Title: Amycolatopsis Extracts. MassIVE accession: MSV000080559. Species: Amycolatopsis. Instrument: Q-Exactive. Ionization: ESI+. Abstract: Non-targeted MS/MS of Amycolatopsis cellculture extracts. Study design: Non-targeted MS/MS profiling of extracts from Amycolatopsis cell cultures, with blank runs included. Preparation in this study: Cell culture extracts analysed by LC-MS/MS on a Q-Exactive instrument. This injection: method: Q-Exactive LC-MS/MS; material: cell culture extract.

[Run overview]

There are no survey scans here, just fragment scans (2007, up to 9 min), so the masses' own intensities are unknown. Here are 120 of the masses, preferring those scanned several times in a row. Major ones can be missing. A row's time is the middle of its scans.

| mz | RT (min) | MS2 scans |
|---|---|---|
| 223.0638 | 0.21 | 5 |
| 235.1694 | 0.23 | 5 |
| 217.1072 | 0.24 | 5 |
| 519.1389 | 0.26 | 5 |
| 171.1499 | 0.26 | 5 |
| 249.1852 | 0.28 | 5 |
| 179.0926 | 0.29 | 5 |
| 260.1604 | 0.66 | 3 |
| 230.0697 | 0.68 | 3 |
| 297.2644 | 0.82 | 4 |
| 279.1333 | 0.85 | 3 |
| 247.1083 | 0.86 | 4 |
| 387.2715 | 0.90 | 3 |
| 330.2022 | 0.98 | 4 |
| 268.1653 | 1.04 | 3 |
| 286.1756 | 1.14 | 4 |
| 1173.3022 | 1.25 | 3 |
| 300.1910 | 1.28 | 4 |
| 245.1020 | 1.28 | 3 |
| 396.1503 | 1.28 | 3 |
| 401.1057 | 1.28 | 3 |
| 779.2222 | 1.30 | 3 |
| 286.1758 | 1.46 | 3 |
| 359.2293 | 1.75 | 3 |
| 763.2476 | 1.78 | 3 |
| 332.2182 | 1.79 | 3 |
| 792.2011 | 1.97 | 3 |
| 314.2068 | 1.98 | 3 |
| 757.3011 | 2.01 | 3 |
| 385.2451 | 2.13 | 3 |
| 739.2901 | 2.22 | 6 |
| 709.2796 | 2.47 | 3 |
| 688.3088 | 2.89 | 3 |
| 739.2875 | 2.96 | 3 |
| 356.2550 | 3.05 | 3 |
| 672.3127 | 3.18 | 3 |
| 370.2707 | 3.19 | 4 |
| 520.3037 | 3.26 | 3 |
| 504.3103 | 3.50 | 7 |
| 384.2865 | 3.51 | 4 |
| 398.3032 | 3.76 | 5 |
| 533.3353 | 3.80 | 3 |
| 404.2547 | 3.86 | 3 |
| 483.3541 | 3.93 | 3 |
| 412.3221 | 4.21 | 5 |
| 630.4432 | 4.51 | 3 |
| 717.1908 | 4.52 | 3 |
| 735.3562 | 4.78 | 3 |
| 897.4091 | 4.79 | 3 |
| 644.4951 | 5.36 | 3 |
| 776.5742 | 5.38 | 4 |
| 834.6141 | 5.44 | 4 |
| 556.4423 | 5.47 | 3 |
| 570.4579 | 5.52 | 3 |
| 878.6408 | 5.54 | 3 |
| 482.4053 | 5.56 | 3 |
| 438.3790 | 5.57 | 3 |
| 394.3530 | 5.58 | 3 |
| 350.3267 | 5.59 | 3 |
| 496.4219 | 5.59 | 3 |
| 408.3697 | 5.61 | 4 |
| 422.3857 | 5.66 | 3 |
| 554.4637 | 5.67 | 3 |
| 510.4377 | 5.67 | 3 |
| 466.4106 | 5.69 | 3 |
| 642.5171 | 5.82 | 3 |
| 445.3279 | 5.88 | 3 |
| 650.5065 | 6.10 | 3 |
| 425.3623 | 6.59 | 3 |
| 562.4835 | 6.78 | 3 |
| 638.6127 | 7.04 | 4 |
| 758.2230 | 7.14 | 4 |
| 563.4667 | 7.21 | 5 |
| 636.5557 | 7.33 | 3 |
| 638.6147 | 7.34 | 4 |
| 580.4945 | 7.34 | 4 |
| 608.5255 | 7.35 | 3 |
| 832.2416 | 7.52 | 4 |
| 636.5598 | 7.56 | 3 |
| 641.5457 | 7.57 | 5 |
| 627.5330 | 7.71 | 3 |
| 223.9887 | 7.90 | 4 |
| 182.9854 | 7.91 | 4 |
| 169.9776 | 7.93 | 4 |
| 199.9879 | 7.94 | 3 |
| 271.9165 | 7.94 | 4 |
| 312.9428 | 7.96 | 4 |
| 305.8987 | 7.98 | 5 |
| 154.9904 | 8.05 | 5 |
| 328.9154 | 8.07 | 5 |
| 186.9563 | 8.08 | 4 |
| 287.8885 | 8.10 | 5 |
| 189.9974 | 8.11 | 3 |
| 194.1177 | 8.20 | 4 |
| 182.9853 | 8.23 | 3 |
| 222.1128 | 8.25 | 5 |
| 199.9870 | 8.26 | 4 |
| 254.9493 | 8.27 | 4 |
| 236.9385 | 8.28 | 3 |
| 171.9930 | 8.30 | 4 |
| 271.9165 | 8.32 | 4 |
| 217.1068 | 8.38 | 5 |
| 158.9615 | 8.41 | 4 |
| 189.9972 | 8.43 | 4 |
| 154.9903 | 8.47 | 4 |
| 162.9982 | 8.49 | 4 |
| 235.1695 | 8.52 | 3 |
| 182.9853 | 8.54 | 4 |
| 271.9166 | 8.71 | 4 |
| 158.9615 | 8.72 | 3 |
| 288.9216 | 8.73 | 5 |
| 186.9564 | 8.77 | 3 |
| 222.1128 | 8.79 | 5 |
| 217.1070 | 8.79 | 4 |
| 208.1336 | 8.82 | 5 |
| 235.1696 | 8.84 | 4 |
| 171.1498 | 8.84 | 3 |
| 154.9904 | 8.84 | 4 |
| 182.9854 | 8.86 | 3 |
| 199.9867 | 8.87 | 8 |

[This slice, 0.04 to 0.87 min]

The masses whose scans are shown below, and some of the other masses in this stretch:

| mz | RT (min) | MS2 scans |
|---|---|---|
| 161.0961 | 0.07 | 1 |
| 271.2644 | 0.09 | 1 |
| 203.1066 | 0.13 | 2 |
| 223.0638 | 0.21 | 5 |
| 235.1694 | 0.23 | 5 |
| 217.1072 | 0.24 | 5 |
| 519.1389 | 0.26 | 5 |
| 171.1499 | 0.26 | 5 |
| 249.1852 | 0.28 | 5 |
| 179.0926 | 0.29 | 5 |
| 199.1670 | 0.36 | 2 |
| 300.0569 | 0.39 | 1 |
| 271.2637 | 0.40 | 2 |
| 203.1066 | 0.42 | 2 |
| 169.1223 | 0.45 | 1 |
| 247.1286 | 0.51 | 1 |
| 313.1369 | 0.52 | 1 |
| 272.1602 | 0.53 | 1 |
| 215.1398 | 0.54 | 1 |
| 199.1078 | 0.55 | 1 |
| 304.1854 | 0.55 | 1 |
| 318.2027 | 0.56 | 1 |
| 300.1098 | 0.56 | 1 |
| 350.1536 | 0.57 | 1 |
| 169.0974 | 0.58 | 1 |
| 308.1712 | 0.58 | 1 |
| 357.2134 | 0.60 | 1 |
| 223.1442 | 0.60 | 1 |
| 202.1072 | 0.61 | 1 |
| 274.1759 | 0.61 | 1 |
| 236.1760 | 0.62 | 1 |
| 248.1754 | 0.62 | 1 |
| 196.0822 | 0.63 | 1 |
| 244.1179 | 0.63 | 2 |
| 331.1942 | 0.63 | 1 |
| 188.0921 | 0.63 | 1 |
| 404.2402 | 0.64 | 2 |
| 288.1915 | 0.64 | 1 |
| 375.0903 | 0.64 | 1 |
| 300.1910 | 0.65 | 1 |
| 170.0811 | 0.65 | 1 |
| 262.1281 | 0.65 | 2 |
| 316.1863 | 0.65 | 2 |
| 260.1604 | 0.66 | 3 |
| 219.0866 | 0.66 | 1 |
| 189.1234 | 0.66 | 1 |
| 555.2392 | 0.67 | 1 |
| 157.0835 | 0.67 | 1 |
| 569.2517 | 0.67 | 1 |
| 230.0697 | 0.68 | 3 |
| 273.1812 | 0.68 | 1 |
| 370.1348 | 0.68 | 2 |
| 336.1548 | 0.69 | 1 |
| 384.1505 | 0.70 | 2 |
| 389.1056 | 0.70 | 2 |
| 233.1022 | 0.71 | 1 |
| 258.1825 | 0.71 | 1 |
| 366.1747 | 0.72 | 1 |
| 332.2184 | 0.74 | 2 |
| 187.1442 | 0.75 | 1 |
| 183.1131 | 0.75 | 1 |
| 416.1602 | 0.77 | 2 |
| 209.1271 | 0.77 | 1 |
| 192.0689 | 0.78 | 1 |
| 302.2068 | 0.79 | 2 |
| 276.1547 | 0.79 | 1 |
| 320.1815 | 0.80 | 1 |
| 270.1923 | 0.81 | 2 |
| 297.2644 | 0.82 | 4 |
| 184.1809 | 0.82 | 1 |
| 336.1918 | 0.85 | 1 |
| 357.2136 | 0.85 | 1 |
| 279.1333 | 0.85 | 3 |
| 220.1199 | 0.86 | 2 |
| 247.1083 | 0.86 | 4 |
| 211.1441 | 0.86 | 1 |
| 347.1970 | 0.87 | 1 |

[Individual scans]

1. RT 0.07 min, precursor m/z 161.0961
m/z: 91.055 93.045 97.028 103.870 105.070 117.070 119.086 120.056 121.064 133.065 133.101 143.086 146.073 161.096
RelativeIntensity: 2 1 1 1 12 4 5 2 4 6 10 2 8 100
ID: Composition C11H13O+; not identified further. Confidence 1.00.
Assigned peaks: 161.096: C11H13O+ (precursor) | 146.073: C10H10O+• | 143.086: C11H11+ (loss of H2O) | 133.101: C10H13+ (loss of CO) | 133.065: C9H9O+ (loss of C2H4) | 121.064: C8H9O+ (loss of C3H4) | 119.086: C9H11+ (loss of C2H2O) | 117.070: C9H9+ (loss of C2H4O) | 105.070: C8H9+ (loss of C3H4O) | 91.055: C7H7+ (loss of C4H6O)

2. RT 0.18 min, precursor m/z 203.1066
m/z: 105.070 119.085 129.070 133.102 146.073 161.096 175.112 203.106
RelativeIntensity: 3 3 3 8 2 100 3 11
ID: Composition C13H15O2+; not identified further. Confidence 1.00.
Assigned peaks: 203.106: C13H15O2+ (precursor) | 161.096: C11H13O+ (loss of C2H2O) | 133.102: C10H13+ (loss of C3H2O2)

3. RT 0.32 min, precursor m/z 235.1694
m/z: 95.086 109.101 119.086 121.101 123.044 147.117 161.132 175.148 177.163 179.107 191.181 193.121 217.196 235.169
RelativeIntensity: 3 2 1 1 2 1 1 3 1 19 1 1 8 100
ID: C15H23O2+; most likely C15H22O2 as [M+H]+. No structure assigned. Confidence 0.95.
Structure candidates for C15H22O2 [M+H]+, most likely first: 3,5-Ditert-butyl-4-hydroxybenzaldehyde, CC(C)(C)c1cc(C=O)cc(C(C)(C)C)c1O: 0.48 | 3,5-Di-tert-butylsalicylaldehyde, CC(C)(C)c1cc(C=O)c(O)c(C(C)(C)C)c1: 0.07 | not listed: 0.45
Assigned peaks: 235.169: C15H23O2+ (precursor) | 191.181: C14H23+ (loss of CO2) | 179.107: C11H15O2+ (loss of C4H8) | 177.163: C13H21+ (loss of C2H2O2) | 175.148: C13H19+ (loss of C2H4O2) | 161.132: C12H17+ (loss of C3H6O2) | 147.117: C11H15+ (loss of C4H8O2) | 123.044: C7H7O2+ | 121.101: C9H13+ | 119.086: C9H11+ | 109.101: C8H13+ | 95.086: C7H11+

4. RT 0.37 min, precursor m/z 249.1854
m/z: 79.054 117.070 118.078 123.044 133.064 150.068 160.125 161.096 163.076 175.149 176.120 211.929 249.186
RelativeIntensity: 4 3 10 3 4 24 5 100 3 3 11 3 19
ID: Composition C16H25O2+; not identified further. Confidence 0.96.
Assigned peaks: 249.186: C16H25O2+ (precursor) | 176.120: C12H16O+• | 161.096: C11H13O+ (loss of C5H12O) | 150.068: C9H10O2+• | 79.054: C6H7+

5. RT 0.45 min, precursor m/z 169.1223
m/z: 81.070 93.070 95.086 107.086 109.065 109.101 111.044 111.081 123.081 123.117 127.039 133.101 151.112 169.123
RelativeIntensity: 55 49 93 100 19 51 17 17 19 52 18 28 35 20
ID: C10H17O2+; most likely C10H16O2 as [M+H]+. No structure assigned. Confidence 0.96.
Assigned peaks: 169.123: C10H17O2+ (precursor) | 151.112: C10H15O+ (loss of H2O) | 133.101: C10H13+ (loss of 2 H2O) | 123.117: C9H15+ (loss of CH2O2) | 123.081: C8H11O+ (loss of C2H6O) | 111.081: C7H11O+ (loss of C3H6O) | 111.044: C6H7O2+ (loss of C4H10) | 109.101: C8H13+ (loss of C2H4O2) | 109.065: C7H9O+ (loss of C3H8O) | 107.086: C8H11+ (loss of C2H6O2) | 95.086: C7H11+ (loss of C3H6O2) | 93.070: C7H9+ (loss of C3H8O2) | 81.070: C6H9+ (loss of C4H8O2)

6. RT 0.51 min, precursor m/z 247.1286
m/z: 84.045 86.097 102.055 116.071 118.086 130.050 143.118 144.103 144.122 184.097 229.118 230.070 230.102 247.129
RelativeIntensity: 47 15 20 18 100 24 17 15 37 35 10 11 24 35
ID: C10H19N2O5+; most likely C10H18N2O5 as [M+H]+. No structure assigned. Confidence 0.98. Class: Carboxylic acids and derivatives.
Structure candidates for C10H18N2O5 [M+H]+, most likely first: gamma-glutamylvaline, CC(C)C(NC(=O)CCC(N)C(=O)O)C(=O)O: 0.26 | 2-amino-5-[[(1S)-1-carboxybutyl]amino]-5-oxopentanoic acid, CCCC(NC(=O)CCC(N)C(=O)O)C(=O)O: 0.08 | not listed: 0.66
Assigned peaks: 247.129: C10H19N2O5+ (precursor) | 230.102: C10H16NO5+ (loss of NH3) | 229.118: C10H17N2O4+ (loss of H2O) | 184.097: C9H14NO3+ (loss of CH5NO2) | 144.103: C7H14NO2+ | 143.118: C7H15N2O+ | 130.050: C5H8NO3+ | 118.086: C5H12NO2+ | 116.071: C5H10NO2+ | 102.055: C4H8NO2+ | 86.097: C5H12N+ | 84.045: C4H6NO+

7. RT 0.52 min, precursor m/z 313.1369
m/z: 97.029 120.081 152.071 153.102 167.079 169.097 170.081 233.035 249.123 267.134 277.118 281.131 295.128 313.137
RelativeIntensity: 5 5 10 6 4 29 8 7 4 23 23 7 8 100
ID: Tentative composition C12H22N2NaO6+. Another ion of the same compound would help confirm this. Confidence 0.69.
Assigned peaks: 313.137: C12H22N2NaO6+ (precursor) | 295.128: C12H20N2NaO5+ (loss of H2O) | 170.081: C8H12NO3+ | 169.097: C8H13N2O2+ | 167.079: C6H12N2NaO2+ | 153.102: C8H13N2O+ | 152.071: C8H10NO2+ | 120.081: C8H10N+ | 97.029: C5H5O2+

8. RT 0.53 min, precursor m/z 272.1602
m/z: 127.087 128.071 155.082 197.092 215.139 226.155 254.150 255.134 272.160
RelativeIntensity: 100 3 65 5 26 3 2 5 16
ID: [M+H]+ of C12H21N3O4; a weak lead is Gly-Pro-Val, CC(C)C(NC(=O)C1CCCN1C(=O)CN)C(=O)O or something close to it. Confidence 0.64. Class: Polypeptides.
Assigned peaks: 272.160: C12H22N3O4+ (precursor) | 255.134: C12H19N2O4+ (loss of NH3) | 215.139: C10H19N2O3+ (loss of C2H3NO) | 197.092: C9H13N2O3+ (loss of C3H9NO) | 155.082: C7H11N2O2+ | 127.087: C6H11N2O+

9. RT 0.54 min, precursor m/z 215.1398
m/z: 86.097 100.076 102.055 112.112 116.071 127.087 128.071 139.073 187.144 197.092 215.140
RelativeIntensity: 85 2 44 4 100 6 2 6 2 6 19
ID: C10H19N2O3+; most likely C10H18N2O3 as [M+H]+. No structure assigned. Confidence 0.90. Class: Carboxylic acids and derivatives.
Assigned peaks: 215.140: C10H19N2O3+ (precursor) | 127.087: C6H11N2O+ (loss of C4H8O2) | 116.071: C5H10NO2+ (loss of C5H9NO) | 112.112: C7H14N+ | 102.055: C4H8NO2+ | 86.097: C5H12N+

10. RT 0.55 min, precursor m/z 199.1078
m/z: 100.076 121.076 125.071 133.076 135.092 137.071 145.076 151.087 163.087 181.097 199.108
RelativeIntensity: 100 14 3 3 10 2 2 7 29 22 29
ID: C9H15N2O3+; most likely C9H14N2O3 as [M+H]+. No structure assigned. Confidence 0.92. Class: Diazines. This scan alone may not settle the call.
Structure candidates for C9H14N2O3 [M+H]+, most likely first: 2-Methyl-3-(2',3',4'-trihydroxybutyl)pyrazine, Cc1nccnc1CC(O)C(O)CO: 0.24 | 4-(6-methylpyrazin-2-yl)butane-1,2,3-triol, Cc1cncc(CC(O)C(O)CO)n1: 0.19 | not listed: 0.57
Assigned peaks: 199.108: C9H15N2O3+ (precursor) | 181.097: C9H13N2O2+ (loss of H2O) | 163.087: C9H11N2O+ (loss of 2 H2O) | 151.087: C8H11N2O+ (loss of CH4O2) | 135.092: C8H11N2+ (loss of CH2O2 + H2O) | 121.076: C7H9N2+ (loss of C2H6O3) | 100.076: C5H10NO+ (loss of C4H5NO2)

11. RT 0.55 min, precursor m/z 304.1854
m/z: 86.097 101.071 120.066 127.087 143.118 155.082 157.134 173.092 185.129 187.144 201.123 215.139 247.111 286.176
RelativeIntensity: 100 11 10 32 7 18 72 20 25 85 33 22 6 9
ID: C13H26N3O5+; most likely C13H25N3O5 as [M+H]+. No structure assigned. Confidence 0.99.
Structure candidates for C13H25N3O5 [M+H]+, most likely first: Leu-Ala-Thr, CC(C)CC(N)C(=O)NC(C)C(=O)NC(C(=O)O)C(C)O: 0.11 | not listed: 0.89
Assigned peaks: 286.176: C13H24N3O4+ (loss of H2O) | 215.139: C10H19N2O3+ (loss of C3H7NO2) | 201.123: C9H17N2O3+ | 187.144: C9H19N2O2+ | 185.129: C9H17N2O2+ | 173.092: C7H13N2O3+ | 157.134: C8H17N2O+ | 155.082: C7H11N2O2+ | 143.118: C7H15N2O+ | 127.087: C6H11N2O+ | 120.066: C4H10NO3+ | 101.071: C4H9N2O+ | 86.097: C5H12N+

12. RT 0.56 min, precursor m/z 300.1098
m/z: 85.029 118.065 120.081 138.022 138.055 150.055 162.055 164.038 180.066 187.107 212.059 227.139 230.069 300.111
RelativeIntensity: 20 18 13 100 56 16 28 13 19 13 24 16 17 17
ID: Tentative composition C13H18NO7+. This scan alone may not settle the call.

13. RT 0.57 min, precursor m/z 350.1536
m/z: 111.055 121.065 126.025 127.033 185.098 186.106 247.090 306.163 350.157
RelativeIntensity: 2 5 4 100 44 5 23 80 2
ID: Neutral losses: CO2 to 306.163. Candidate ion formulas, none certain: C17H24N3O3S+ 0.74. The first would be C17H23N3O3S as [M+H]+. Under C17H24N3O3S+: fragments: 306.163 C16H24N3OS+, 247.090 C13H15N2OS+, 186.106 C8H16N3S+, 127.033 C5H7N2S+, 121.065 C8H9O+.

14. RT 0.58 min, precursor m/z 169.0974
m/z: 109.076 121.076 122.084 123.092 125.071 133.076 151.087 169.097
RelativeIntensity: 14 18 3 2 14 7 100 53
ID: Composition C8H13N2O2+; not identified further. Confidence 1.00. Class: Diazines.
Assigned peaks: 169.097: C8H13N2O2+ (precursor) | 151.087: C8H11N2O+ (loss of H2O) | 133.076: C8H9N2+ (loss of 2 H2O) | 125.071: C6H9N2O+ (loss of C2H4O) | 121.076: C7H9N2+ (loss of CH4O2) | 109.076: C6H9N2+ (loss of C2H4O2)

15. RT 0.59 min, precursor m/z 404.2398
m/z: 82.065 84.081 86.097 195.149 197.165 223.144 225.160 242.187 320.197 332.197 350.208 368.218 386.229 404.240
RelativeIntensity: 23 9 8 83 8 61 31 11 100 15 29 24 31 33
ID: C18H34N3O7+; most likely C18H33N3O7 as [M+H]+. No structure assigned. Confidence 0.89.
Assigned peaks: 404.240: C18H34N3O7+ (precursor) | 386.229: C18H32N3O6+ (loss of H2O) | 368.218: C18H30N3O5+ (loss of 2 H2O) | 350.208: C18H28N3O4+ (loss of 3 H2O) | 332.197: C18H26N3O3+ | 320.197: C17H26N3O3+ | 242.187: C12H24N3O2+ | 225.160: C12H21N2O2+ | 223.144: C12H19N2O2+ | 197.165: C11H21N2O+ | 195.149: C11H19N2O+ | 86.097: C5H12N+ | 84.081: C5H10N+ | 82.065: C5H8N+

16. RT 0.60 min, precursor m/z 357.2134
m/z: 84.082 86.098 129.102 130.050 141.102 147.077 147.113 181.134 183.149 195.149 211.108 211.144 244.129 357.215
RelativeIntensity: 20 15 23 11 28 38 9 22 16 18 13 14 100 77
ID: [M+H]+ of C16H28N4O5; a weak lead is Ile-Pro-Gln, CCC(C)C(N)C(=O)N1CCCC1C(=O)NC(CCC(N)=O)C(=O)O or something close to it. Confidence 0.51.
Structure candidates for C16H28N4O5 [M+H]+, most likely first: Ile-Pro-Gln, CCC(C)C(N)C(=O)N1CCCC1C(=O)NC(CCC(N)=O)C(=O)O: 0.26 | Leu-Pro-Gln, CC(C)CC(N)C(=O)N1CCCC1C(=O)NC(CCC(N)=O)C(=O)O: 0.11 | not listed: 0.63
Assigned peaks: 357.215: C16H29N4O5+ (precursor) | 244.129: C10H18N3O4+ | 211.144: C11H19N2O2+ | 211.108: C10H15N2O3+ | 195.149: C11H19N2O+ | 183.149: C10H19N2O+ | 181.134: C10H17N2O+ | 147.113: C6H15N2O2+ | 147.077: C5H11N2O3+ | 141.102: C7H13N2O+ | 130.050: C5H8NO3+ | 129.102: C6H13N2O+

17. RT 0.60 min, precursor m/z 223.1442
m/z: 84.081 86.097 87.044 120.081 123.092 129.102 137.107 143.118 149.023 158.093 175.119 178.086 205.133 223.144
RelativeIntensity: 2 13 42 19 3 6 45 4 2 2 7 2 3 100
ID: Tentative composition C12H19N2O2+. Confidence 0.50.
Assigned peaks: 223.144: C12H19N2O2+ (precursor) | 205.133: C12H17N2O+ (loss of H2O) | 178.086: C10H12NO2+ (loss of C2H7N) | 143.118: C7H15N2O+ (loss of C5H4O) | 137.107: C8H13N2+ (loss of C4H6O2) | 129.102: C6H13N2O+ (loss of C6H6O) | 123.092: C7H11N2+ | 120.081: C8H10N+ | 87.044: C4H7O2+ | 86.097: C5H12N+ | 84.081: C5H10N+

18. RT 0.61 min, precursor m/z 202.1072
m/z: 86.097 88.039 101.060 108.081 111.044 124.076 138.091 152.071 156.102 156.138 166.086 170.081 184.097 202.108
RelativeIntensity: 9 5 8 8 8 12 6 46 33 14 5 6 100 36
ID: Composition C9H16NO4+; not identified further. Confidence 1.00.
Assigned peaks: 202.108: C9H16NO4+ (precursor) | 184.097: C9H14NO3+ (loss of H2O) | 170.081: C8H12NO3+ (loss of CH4O) | 166.086: C9H12NO2+ (loss of 2 H2O) | 156.102: C8H14NO2+ (loss of CH2O2) | 152.071: C8H10NO2+ | 138.091: C8H12NO+ (loss of CH2O2 + H2O) | 124.076: C7H10NO+ (loss of C2H6O3) | 111.044: C6H7O2+ (loss of C3H9NO2) | 108.081: C7H10N+ (loss of C2H6O4) | 101.060: C5H9O2+ | 88.039: C3H6NO2+ | 86.097: C5H12N+

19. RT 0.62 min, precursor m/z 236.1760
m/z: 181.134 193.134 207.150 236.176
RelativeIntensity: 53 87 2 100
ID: C13H22N3O+; most likely C13H21N3O as [M+H]+. No structure assigned. Confidence 0.94.
Assigned peaks: 236.176: C13H22N3O+ (precursor) | 193.134: C11H17N2O+ (loss of C2H5N) | 181.134: C10H17N2O+ (loss of C3H5N)

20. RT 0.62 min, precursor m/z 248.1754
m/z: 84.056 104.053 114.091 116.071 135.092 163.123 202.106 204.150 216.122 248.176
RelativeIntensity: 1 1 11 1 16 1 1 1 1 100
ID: Tentative composition C14H22N3O+. Confidence 0.58.
Assigned peaks: 248.176: C14H22N3O+ (precursor) | 163.123: C10H15N2+ (loss of C4H7NO) | 135.092: C8H11N2+ | 114.091: C6H12NO+ | 84.056: C3H6N3+

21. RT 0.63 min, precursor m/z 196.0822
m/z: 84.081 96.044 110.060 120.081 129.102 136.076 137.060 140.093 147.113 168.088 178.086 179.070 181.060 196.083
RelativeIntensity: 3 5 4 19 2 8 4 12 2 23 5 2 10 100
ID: C7H10N5O2+; most likely C7H9N5O2 as [M+H]+. No structure assigned. Confidence 0.79.
Structure candidates for C7H9N5O2 [M+H]+, most likely first: Cn1c(=O)[nH]c(=N)c2[nH]c(=O)n(C)c21: 0.14 | Cn1c(=O)[nH]c2c([nH]c(=O)n2C)c1=N: 0.08 | CN(C)c1nc2[nH]c(=O)[nH]c2c(=O)[nH]1 (in silico): 0.05 | not listed: 0.73
Assigned peaks: 196.083: C7H10N5O2+ (precursor) | 181.060: C6H7N5O2+• | 168.088: C6H10N5O+ (loss of CO) | 140.093: C5H10N5+ (loss of C2O2) | 96.044: C5H6NO+ | 84.081: C5H10N+

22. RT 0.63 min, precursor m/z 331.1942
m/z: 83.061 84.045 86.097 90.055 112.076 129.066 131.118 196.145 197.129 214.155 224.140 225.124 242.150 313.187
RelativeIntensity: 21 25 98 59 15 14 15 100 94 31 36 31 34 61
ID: By mass alone: 131.118 C6H15N2O+, 129.066 C5H9N2O2+, 90.055 C3H8NO2+, 86.097 C5H12N+, 84.045 C4H6NO+, 83.061 C4H7N2+. Possible markers: 86.097 (leucine or isoleucine immonium), 84.045 (glutamate or glutamine fragment).

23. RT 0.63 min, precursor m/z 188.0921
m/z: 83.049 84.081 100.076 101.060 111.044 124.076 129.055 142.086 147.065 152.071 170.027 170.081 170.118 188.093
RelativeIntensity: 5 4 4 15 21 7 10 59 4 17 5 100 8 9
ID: Composition C8H14NO4+; not identified further. Confidence 1.00.
Assigned peaks: 188.093: C8H14NO4+ (precursor) | 170.081: C8H12NO3+ (loss of H2O) | 152.071: C8H10NO2+ (loss of 2 H2O) | 142.086: C7H12NO2+ (loss of CH2O2) | 129.055: C6H9O3+ (loss of C2H5NO) | 124.076: C7H10NO+ (loss of CH2O2 + H2O) | 111.044: C6H7O2+ (loss of C2H7NO2) | 101.060: C5H9O2+ (loss of C3H5NO2) | 84.081: C5H10N+ | 83.049: C5H7O+

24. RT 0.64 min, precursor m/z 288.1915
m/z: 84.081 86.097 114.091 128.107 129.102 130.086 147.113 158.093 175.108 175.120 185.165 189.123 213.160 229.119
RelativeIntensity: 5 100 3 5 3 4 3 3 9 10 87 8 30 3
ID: C13H26N3O4+; most likely C13H25N3O4 as [M+H]+. No structure assigned. Confidence 0.99. Class: Polypeptides.
Assigned peaks: 213.160: C11H21N2O2+ (loss of C2H5NO2) | 189.123: C8H17N2O3+ (loss of C5H9NO) | 185.165: C10H21N2O+ | 175.108: C7H15N2O3+ | 130.086: C6H12NO2+ | 128.107: C7H14NO+ | 86.097: C5H12N+ | 84.081: C5H10N+

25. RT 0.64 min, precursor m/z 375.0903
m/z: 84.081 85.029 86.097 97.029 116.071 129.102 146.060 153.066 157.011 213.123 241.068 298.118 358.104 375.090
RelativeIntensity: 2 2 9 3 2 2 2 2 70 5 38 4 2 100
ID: By mass alone: 86.097 C5H12N+.

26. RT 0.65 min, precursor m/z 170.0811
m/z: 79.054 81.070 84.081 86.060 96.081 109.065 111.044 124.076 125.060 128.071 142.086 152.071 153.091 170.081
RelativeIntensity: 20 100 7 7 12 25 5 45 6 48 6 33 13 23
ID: Composition C8H12NO3+; not identified further. Confidence 0.98.
Assigned peaks: 170.081: C8H12NO3+ (precursor) | 152.071: C8H10NO2+ (loss of H2O) | 142.086: C7H12NO2+ (loss of CO) | 128.071: C6H10NO2+ (loss of C2H2O) | 125.060: C7H9O2+ (loss of CH3NO) | 124.076: C7H10NO+ (loss of CH2O2) | 111.044: C6H7O2+ (loss of C2H5NO) | 109.065: C7H9O+ (loss of CH3NO2) | 96.081: C6H10N+ (loss of C2H2O3) | 86.060: C4H8NO+ (loss of C4H4O2) | 84.081: C5H10N+ (loss of C3H2O3) | 81.070: C6H9+ (loss of C2H3NO3) | 79.054: C6H7+ (loss of C2H5NO3)

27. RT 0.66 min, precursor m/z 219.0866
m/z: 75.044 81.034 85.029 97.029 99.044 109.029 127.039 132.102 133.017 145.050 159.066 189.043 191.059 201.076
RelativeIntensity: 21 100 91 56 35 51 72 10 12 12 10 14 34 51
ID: Composition C9H15O6+; not identified further. Confidence 0.93.
Assigned peaks: 201.076: C9H13O5+ (loss of H2O) | 159.066: C7H11O4+ (loss of C2H4O2) | 145.050: C6H9O4+ (loss of C3H6O2) | 127.039: C6H7O3+ (loss of C3H8O3) | 109.029: C6H5O2+ | 99.044: C5H7O2+ | 97.029: C5H5O2+ | 85.029: C4H5O2+ | 81.034: C5H5O+ | 75.044: C3H7O2+

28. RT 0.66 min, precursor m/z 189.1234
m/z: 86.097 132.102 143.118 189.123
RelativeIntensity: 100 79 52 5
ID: C8H17N2O3+; most likely C8H16N2O3 as [M+H]+. No structure assigned. Confidence 0.98. Class: Carboxylic acids and derivatives.
Structure candidates for C8H16N2O3 [M+H]+, most likely first: Gly-Ile, CCC(C)C(NC(=O)CN)C(=O)O: 0.16 | Gly-Leu, CC(C)CC(NC(=O)CN)C(=O)O: 0.12 | not listed: 0.72
Assigned peaks: 189.123: C8H17N2O3+ (precursor) | 143.118: C7H15N2O+ (loss of CH2O2) | 132.102: C6H14NO2+ (loss of C2H3NO) | 86.097: C5H12N+

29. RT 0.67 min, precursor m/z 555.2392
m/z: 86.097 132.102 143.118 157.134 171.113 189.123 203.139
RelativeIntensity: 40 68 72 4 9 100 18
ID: By mass alone: 86.097 C5H12N+. Possible markers: 86.097 (leucine or isoleucine immonium). Candidate ion formulas, none certain: C22H39N2O14+ 0.46.

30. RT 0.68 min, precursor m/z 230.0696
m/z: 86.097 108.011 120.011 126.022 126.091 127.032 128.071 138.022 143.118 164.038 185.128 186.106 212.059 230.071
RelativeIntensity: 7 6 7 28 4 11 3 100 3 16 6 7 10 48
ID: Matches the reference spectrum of TES. Formula C6H15NO6S, ion [M+H]+, structure O=S(=O)(O)CCNC(CO)(CO)CO.
Assigned peaks: 230.071: C6H16NO6S+ (precursor) | 212.059: C6H14NO5S+ (loss of H2O) | 164.038: C5H10NO3S+ | 138.022: C3H8NO3S+ (loss of C3H8O3) | 126.022: C2H8NO3S+ | 120.011: C3H6NO2S+ | 108.011: C2H6NO2S+

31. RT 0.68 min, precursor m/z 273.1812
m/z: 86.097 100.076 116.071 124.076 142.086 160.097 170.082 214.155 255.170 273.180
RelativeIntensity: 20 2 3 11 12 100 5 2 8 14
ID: C13H25N2O4+; most likely C13H24N2O4 as [M+H]+. No structure assigned. Confidence 0.98. Class: Carboxylic acids and derivatives.
Structure candidates for C13H24N2O4 [M+H]+, most likely first: CC(C)CC(N)C(=O)N1CCCC1C(O)CC(=O)O (in silico): 0.14 | CCC(C)C(N)C(=O)N1CCCC1C(O)CC(=O)O (in silico): 0.05 | not listed: 0.81
Assigned peaks: 273.180: C13H25N2O4+ (precursor) | 255.170: C13H23N2O3+ (loss of H2O) | 170.082: C8H12NO3+ | 160.097: C7H14NO3+ | 142.086: C7H12NO2+ | 124.076: C7H10NO+ | 86.097: C5H12N+

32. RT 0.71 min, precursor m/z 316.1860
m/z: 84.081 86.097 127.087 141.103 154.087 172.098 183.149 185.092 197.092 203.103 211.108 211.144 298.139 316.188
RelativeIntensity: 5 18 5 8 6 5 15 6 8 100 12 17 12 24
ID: [M+H]+ of C14H25N3O5; a weak lead is Ile-Pro-Ser, CCC(C)C(N)C(=O)N1CCCC1C(=O)NC(CO)C(=O)O or something close to it. Confidence 0.52. Class: Polypeptides.
Structure candidates for C14H25N3O5 [M+H]+, most likely first: Ile-Pro-Ser, CCC(C)C(N)C(=O)N1CCCC1C(=O)NC(CO)C(=O)O: 0.25 | Leu-Pro-Ser, CC(C)CC(N)C(=O)N1CCCC1C(=O)NC(CO)C(=O)O: 0.20 | not listed: 0.55
Assigned peaks: 316.188: C14H26N3O5+ (precursor) | 211.144: C11H19N2O2+ | 211.108: C10H15N2O3+ | 203.103: C8H15N2O4+ | 197.092: C9H13N2O3+ | 185.092: C8H13N2O3+ | 183.149: C10H19N2O+ | 172.098: C8H14NO3+ | 154.087: C8H12NO2+ | 141.103: C7H13N2O+ | 127.087: C6H11N2O+ | 86.097: C5H12N+ | 84.081: C5H10N+

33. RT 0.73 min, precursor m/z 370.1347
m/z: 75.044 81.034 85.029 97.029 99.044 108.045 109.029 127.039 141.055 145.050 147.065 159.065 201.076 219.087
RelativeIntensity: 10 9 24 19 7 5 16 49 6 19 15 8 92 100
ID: By mass alone: 85.029 C4H5O2+, 81.034 C5H5O+, 75.044 C3H7O2+.

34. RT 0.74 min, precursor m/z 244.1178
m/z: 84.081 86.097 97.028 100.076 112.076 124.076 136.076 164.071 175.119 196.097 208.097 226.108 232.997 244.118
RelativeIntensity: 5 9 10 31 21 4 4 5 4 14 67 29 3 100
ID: Composition C11H18NO5+; not identified further. Confidence 0.99. Class: Organooxygen compounds.
Assigned peaks: 244.118: C11H18NO5+ (precursor) | 226.108: C11H16NO4+ (loss of H2O) | 208.097: C11H14NO3+ (loss of 2 H2O) | 196.097: C10H14NO3+ (loss of CH4O2) | 164.071: C9H10NO2+ | 136.076: C8H10NO+ | 124.076: C7H10NO+ | 112.076: C6H10NO+ | 100.076: C5H10NO+ | 97.028: C5H5O2+ | 86.097: C5H12N+ | 84.081: C5H10N+

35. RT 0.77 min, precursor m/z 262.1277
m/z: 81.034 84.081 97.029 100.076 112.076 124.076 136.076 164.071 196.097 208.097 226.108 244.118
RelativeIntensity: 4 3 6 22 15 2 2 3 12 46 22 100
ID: C11H20NO6+; most likely C11H19NO6 as [M+H]+. No structure assigned. Confidence 0.98. Class: Organooxygen compounds.
Structure candidates for C11H19NO6 [M+H]+, most likely first: O=C1CCCCN1CC1(O)OC(CO)C(O)C1O (in silico): 0.12 | CC1CCC(=O)N1CC1(O)OCC(O)C(O)C1O: 0.07 | O=C1CCCCN1CC1(O)OCC(O)C(O)C1O (in silico): 0.05 | O=C1CCCCN1C1OC(CO)C(O)C(O)C1O: 0.05 | not listed: 0.71
Assigned peaks: 244.118: C11H18NO5+ (loss of H2O) | 226.108: C11H16NO4+ (loss of 2 H2O) | 208.097: C11H14NO3+ (loss of 3 H2O) | 196.097: C10H14NO3+ | 112.076: C6H10NO+ | 100.076: C5H10NO+ | 97.029: C5H5O2+ | 81.034: C5H5O+

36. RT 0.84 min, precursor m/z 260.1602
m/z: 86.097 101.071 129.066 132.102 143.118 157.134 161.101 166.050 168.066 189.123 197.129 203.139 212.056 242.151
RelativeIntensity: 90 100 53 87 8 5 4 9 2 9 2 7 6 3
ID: C11H22N3O4+; most likely C11H21N3O4 as [M+H]+. No structure assigned. Confidence 0.98. Class: Carboxylic acids and derivatives.
Assigned peaks: 203.139: C9H19N2O3+ (loss of C2H3NO) | 189.123: C8H17N2O3+ (loss of C3H5NO) | 157.134: C8H17N2O+ | 143.118: C7H15N2O+ | 132.102: C6H14NO2+ | 129.066: C5H9N2O2+ | 101.071: C4H9N2O+ | 86.097: C5H12N+

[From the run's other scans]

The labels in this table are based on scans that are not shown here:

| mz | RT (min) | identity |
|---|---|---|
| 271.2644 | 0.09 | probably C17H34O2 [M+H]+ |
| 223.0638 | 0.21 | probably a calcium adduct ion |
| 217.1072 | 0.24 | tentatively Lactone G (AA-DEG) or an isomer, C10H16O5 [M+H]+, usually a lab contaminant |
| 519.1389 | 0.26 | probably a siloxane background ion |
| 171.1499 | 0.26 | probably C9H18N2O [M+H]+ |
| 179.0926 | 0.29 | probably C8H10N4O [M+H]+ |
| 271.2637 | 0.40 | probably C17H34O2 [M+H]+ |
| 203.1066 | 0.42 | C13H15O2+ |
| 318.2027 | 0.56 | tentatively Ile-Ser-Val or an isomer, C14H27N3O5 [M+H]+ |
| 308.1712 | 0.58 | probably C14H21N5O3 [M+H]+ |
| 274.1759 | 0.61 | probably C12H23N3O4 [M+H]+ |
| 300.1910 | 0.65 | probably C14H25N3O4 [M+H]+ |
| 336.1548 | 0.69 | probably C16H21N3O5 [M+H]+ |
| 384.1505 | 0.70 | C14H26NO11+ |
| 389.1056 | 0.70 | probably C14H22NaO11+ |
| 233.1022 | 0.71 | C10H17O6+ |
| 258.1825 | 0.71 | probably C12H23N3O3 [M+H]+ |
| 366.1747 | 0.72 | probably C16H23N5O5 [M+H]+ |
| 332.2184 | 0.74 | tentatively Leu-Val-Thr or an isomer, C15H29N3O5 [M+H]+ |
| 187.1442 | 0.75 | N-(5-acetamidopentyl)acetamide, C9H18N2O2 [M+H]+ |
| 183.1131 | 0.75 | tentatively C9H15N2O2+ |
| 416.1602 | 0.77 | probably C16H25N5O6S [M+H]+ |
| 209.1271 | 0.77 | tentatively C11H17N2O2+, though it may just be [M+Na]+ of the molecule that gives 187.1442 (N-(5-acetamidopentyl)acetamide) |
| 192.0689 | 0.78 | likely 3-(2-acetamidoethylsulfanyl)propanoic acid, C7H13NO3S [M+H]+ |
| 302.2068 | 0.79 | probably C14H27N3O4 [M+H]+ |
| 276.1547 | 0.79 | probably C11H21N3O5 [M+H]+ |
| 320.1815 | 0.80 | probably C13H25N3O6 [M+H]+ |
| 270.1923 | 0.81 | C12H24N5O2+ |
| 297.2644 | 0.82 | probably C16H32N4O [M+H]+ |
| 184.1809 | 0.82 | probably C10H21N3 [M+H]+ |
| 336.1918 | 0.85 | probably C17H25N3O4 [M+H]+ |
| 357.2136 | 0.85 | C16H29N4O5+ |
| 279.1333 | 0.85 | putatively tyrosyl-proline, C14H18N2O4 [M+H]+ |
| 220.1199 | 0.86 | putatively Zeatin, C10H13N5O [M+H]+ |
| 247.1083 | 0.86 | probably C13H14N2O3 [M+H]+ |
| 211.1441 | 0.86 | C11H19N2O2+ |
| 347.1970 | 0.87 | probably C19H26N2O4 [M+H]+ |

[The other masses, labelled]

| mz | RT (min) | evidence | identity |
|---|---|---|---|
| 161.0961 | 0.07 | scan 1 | C11H13O+ |
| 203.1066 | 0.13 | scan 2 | C13H15O2+ |
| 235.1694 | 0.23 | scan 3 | probably C15H22O2 [M+H]+ |
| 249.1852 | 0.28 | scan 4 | C16H25O2+ |
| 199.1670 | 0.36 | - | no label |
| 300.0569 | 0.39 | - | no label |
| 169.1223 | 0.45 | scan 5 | probably C10H16O2 [M+H]+ |
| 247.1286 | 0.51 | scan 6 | probably C10H18N2O5 [M+H]+ |
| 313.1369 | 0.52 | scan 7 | tentatively C12H22N2NaO6+ |
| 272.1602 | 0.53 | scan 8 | tentatively Gly-Pro-Val or an isomer, C12H21N3O4 [M+H]+ |
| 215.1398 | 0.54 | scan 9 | probably C10H18N2O3 [M+H]+ |
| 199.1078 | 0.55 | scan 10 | probably C9H14N2O3 [M+H]+ |
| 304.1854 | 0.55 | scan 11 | probably C13H25N3O5 [M+H]+ |
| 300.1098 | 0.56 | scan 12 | tentatively C13H18NO7+ |
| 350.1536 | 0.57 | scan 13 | no label |
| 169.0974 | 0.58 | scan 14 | C8H13N2O2+ |
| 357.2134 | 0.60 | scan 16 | tentatively Ile-Pro-Gln or an isomer, C16H28N4O5 [M+H]+ |
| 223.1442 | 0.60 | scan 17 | tentatively C12H19N2O2+ |
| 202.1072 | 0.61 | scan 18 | C9H16NO4+ |
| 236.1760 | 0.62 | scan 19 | probably C13H21N3O [M+H]+ |
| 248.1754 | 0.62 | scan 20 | tentatively C14H22N3O+ |
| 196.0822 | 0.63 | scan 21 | probably C7H9N5O2 [M+H]+ |
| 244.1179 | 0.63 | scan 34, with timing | probably [M+H-H2O]+ of the molecule that gives 262.1281 (C11H19NO6) |
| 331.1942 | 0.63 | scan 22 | no label |
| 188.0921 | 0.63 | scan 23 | C8H14NO4+ |
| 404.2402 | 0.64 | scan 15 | probably C18H33N3O7 [M+H]+ |
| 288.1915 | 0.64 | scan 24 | probably C13H25N3O4 [M+H]+ |
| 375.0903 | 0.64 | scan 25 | no label |
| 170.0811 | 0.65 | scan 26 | C8H12NO3+ |
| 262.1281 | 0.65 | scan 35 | probably C11H19NO6 [M+H]+ |
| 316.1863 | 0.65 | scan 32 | tentatively Ile-Pro-Ser or an isomer, C14H25N3O5 [M+H]+ |
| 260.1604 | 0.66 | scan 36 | probably C11H21N3O4 [M+H]+ |
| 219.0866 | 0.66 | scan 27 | C9H15O6+ |
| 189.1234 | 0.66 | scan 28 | probably C8H16N2O3 [M+H]+ |
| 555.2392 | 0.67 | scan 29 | no label |
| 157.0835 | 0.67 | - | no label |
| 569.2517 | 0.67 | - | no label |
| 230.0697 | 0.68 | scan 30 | putatively TES, C6H15NO6S [M+H]+, usually a lab contaminant |
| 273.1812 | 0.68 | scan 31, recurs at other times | probably C13H24N2O4 [M+H]+ (perhaps background, or a peak's tail) |
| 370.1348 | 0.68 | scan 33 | no label |

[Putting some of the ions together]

- At 0.65 min, 2 masses probably come from one molecule, C11H19NO6: 262.1281 [M+H]+ and 244.1179 [M+H-H2O]+.